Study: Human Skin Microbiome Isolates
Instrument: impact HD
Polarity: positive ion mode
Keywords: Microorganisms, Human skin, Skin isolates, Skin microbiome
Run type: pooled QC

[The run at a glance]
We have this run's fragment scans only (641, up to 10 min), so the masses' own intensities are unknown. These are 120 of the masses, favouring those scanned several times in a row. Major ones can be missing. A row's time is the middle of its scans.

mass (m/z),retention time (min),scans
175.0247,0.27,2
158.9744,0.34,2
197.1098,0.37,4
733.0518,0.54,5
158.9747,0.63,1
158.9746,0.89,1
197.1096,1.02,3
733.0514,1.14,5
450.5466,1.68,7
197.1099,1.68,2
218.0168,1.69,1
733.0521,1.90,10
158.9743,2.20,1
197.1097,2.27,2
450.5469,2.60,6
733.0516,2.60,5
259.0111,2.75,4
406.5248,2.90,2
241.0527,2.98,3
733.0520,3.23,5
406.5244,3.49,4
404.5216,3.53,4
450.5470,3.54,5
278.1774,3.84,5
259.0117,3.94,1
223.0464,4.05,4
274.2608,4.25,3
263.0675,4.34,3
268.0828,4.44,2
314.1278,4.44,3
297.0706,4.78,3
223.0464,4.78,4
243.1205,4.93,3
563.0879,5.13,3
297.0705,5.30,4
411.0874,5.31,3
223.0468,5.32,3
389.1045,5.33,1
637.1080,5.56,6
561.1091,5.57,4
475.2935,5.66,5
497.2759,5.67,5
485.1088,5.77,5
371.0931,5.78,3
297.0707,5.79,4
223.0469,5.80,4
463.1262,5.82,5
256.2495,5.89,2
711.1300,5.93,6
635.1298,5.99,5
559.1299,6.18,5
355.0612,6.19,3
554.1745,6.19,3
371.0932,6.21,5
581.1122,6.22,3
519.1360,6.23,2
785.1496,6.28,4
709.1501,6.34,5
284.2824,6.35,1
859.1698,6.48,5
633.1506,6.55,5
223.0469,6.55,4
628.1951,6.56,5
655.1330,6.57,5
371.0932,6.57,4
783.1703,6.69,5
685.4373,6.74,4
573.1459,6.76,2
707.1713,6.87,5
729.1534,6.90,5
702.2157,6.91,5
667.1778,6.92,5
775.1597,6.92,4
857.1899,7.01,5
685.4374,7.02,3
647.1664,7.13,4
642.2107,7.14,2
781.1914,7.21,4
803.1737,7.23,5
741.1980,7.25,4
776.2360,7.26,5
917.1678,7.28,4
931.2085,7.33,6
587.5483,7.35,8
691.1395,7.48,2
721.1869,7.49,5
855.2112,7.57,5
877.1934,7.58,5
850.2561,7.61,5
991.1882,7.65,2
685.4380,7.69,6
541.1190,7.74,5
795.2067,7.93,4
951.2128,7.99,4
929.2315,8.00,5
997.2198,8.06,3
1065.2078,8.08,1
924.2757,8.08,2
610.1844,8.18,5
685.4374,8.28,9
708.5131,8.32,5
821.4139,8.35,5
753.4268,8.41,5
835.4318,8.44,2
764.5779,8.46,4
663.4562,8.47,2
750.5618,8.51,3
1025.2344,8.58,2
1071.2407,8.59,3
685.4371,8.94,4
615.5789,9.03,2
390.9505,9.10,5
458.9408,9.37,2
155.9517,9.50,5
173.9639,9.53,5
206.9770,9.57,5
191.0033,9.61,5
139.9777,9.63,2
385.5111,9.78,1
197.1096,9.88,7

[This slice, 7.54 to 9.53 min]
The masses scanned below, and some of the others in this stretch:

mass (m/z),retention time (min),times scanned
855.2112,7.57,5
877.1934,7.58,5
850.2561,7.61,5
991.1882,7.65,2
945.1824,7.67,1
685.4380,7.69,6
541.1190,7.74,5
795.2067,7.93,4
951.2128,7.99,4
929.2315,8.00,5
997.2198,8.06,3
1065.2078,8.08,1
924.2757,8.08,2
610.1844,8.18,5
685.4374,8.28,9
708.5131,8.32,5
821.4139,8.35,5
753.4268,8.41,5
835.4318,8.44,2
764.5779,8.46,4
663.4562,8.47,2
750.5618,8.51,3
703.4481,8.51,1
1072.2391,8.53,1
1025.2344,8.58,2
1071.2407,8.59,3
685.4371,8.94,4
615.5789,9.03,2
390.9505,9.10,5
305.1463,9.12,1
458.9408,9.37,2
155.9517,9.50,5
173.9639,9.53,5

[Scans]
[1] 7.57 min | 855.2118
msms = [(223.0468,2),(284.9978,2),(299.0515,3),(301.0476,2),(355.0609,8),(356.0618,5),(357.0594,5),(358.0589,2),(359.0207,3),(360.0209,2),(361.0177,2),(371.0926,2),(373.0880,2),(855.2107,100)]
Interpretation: Best ion formula, uncertain: C42H40NaO18+. A better scan would help confirm this. Estimated probability 0.83.
Peak formulas, by exact mass:
- m/z 855.2107 C42H40NaO18+ (precursor)
- m/z 371.0926 C23H15O5+
- m/z 361.0177 C14H10NaO10+
- m/z 357.0594 C18H13O8+
- m/z 301.0476 C17H10NaO4+

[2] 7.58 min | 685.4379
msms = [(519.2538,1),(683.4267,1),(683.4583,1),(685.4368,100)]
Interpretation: Best ion formula, uncertain: C42H63NaO4P+. Another ion of the same compound would help confirm this.

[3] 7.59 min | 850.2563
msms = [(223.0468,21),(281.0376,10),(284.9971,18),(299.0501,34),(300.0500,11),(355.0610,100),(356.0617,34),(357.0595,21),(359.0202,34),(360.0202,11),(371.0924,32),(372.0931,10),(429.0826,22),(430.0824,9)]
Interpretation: Best ion formula, uncertain: C42H44NO18+. Another ion of the same compound would help confirm this. Estimated probability 0.83.
Peak formulas, by exact mass:
- m/z 430.0824 C13H20NO15+
- m/z 429.0826 C21H17O10+
- m/z 371.0924 C23H15O5+
- m/z 360.0202 C12H10NO12+
- m/z 357.0595 C18H13O8+
- m/z 300.0500 C15H10NO6+
- m/z 284.9971 C6H7NO12+•
- m/z 223.0468 C10H9NO5+•

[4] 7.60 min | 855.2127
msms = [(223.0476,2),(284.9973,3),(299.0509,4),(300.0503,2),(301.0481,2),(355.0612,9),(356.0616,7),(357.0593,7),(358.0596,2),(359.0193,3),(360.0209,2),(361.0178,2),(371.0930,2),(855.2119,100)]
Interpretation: Best ion formula, uncertain: C42H40NaO18+. A better scan would help confirm this. Estimated probability 0.83.
Peak formulas, by exact mass:
- m/z 855.2119 C42H40NaO18+ (precursor)
- m/z 301.0481 C17H10NaO4+

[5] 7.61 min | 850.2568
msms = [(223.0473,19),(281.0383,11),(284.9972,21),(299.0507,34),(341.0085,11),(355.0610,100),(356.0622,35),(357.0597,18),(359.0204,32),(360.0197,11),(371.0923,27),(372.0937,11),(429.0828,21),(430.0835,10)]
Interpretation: Best ion formula, uncertain: C42H44NO18+. Another ion of the same compound would help confirm this. Estimated probability 0.78.
Peak formulas, by exact mass:
- m/z 429.0828 C21H17O10+
- m/z 371.0923 C23H15O5+
- m/z 360.0197 C12H10NO12+
- m/z 357.0597 C18H13O8+
- m/z 284.9972 C6H7NO12+•
- m/z 223.0473 C10H9NO5+•

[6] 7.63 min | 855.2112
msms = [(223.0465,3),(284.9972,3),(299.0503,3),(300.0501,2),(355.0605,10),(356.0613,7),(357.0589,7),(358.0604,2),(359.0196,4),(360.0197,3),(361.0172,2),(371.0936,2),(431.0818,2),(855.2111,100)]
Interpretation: Best ion formula, uncertain: C42H40NaO18+. A better scan would help confirm this. Estimated probability 0.78.
Peak formulas, by exact mass:
- m/z 855.2111 C42H40NaO18+ (precursor)
- m/z 371.0936 C14H20NaO10+
- m/z 361.0172 C14H10NaO10+
- m/z 357.0589 C16H14NaO8+

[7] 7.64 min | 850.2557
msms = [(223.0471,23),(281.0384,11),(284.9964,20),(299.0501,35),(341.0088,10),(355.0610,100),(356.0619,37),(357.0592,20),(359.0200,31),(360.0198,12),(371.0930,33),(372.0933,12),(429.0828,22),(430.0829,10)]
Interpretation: Best ion formula, uncertain: C42H44NO18+. Another ion of the same compound would help confirm this. Estimated probability 0.78.
Peak formulas, by exact mass:
- m/z 430.0829 C13H20NO15+
- m/z 429.0828 C21H17O10+
- m/z 360.0198 C12H10NO12+
- m/z 284.9964 C6H7NO12+•
- m/z 223.0471 C10H9NO5+•

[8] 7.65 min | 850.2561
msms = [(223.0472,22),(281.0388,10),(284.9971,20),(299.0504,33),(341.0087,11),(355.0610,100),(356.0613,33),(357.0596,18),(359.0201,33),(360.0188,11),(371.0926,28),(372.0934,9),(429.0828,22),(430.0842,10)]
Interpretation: Best ion formula, uncertain: C42H44NO18+. Another ion of the same compound would help confirm this. Estimated probability 0.78.
Peak formulas, by exact mass:
- m/z 429.0828 C21H17O10+
- m/z 371.0926 C23H15O5+
- m/z 360.0188 C12H10NO12+
- m/z 357.0596 C18H13O8+
- m/z 356.0613 C14H14NO10+
- m/z 284.9971 C6H7NO12+•
- m/z 223.0472 C10H9NO5+•

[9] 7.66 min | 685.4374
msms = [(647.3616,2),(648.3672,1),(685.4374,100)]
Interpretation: Ion formula C42H63NaO4P+; adduct and structure open. Another ion of the same compound would help confirm this.

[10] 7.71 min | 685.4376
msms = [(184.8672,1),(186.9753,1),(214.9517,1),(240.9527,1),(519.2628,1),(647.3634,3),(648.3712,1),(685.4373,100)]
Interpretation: Best ion formula, uncertain: C42H63NaO4P+. Another ion of the same compound would help confirm this.

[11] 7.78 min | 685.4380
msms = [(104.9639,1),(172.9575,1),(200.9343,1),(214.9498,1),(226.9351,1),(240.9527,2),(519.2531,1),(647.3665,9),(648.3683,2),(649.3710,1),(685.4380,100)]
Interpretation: Best ion formula, uncertain: C42H63NaO4P+. Another ion of the same compound would help confirm this.

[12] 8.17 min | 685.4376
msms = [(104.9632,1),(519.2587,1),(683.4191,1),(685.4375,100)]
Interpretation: Ion formula C42H63NaO4P+; adduct and structure open. Another ion of the same compound would help confirm this.

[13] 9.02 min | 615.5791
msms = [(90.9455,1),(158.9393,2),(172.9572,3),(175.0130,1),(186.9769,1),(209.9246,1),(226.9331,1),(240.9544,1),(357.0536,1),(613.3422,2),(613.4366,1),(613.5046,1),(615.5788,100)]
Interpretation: Likely inorganic or metal-containing ion. Estimated probability 0.65.

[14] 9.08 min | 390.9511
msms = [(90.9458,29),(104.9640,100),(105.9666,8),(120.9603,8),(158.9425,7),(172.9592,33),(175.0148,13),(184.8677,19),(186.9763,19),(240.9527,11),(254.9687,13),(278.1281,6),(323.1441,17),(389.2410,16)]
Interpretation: Likely inorganic or metal-containing ion. Estimated probability 0.80.

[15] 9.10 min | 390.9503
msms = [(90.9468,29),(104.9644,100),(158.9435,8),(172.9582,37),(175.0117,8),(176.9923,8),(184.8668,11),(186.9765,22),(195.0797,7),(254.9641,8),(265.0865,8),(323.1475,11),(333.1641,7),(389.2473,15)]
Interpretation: Likely inorganic or metal-containing ion. Estimated probability 0.80.

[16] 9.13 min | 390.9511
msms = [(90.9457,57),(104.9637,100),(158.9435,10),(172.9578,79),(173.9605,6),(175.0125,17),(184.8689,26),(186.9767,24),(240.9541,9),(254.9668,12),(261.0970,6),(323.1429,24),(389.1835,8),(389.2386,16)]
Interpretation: Likely inorganic or metal-containing ion. Estimated probability 0.80.

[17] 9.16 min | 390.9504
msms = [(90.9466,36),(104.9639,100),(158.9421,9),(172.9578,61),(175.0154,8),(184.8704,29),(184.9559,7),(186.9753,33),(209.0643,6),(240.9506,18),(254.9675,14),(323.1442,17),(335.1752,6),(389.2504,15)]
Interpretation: Likely inorganic or metal-containing ion. Estimated probability 0.80.

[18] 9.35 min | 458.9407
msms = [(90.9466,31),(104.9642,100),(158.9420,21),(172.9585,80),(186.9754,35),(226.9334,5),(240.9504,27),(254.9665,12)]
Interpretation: Likely inorganic or metal-containing ion. Estimated probability 0.80.

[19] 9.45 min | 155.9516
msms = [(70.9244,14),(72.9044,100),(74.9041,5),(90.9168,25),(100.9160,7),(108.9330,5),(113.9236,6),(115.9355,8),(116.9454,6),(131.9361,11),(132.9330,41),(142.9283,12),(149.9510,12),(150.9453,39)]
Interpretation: Likely inorganic or metal-containing ion. Estimated probability 0.80.

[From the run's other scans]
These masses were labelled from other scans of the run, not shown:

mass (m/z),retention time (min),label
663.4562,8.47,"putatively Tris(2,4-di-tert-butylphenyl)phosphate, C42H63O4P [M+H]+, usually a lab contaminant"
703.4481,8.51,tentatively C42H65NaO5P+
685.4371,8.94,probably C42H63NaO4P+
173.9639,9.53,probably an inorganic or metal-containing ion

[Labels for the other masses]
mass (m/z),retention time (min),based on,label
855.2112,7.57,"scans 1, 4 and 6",tentatively C42H40NaO18+
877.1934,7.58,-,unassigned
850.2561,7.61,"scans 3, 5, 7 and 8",tentatively C42H44NO18+
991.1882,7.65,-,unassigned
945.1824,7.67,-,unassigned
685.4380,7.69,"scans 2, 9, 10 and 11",tentatively C42H63NaO4P+
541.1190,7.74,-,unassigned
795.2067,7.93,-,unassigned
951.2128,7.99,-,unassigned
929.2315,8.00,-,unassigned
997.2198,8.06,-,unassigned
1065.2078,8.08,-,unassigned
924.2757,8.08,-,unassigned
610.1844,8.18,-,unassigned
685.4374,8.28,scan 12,probably C42H63NaO4P+
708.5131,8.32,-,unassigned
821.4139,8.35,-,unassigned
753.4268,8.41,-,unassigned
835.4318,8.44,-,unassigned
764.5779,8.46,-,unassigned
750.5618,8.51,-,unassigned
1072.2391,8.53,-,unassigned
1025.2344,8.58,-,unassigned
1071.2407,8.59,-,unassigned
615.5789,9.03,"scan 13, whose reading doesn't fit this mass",unassigned
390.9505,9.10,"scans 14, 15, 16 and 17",probably an inorganic or metal-containing ion
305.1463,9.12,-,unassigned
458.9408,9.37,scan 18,probably an inorganic or metal-containing ion
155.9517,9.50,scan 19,probably an inorganic or metal-containing ion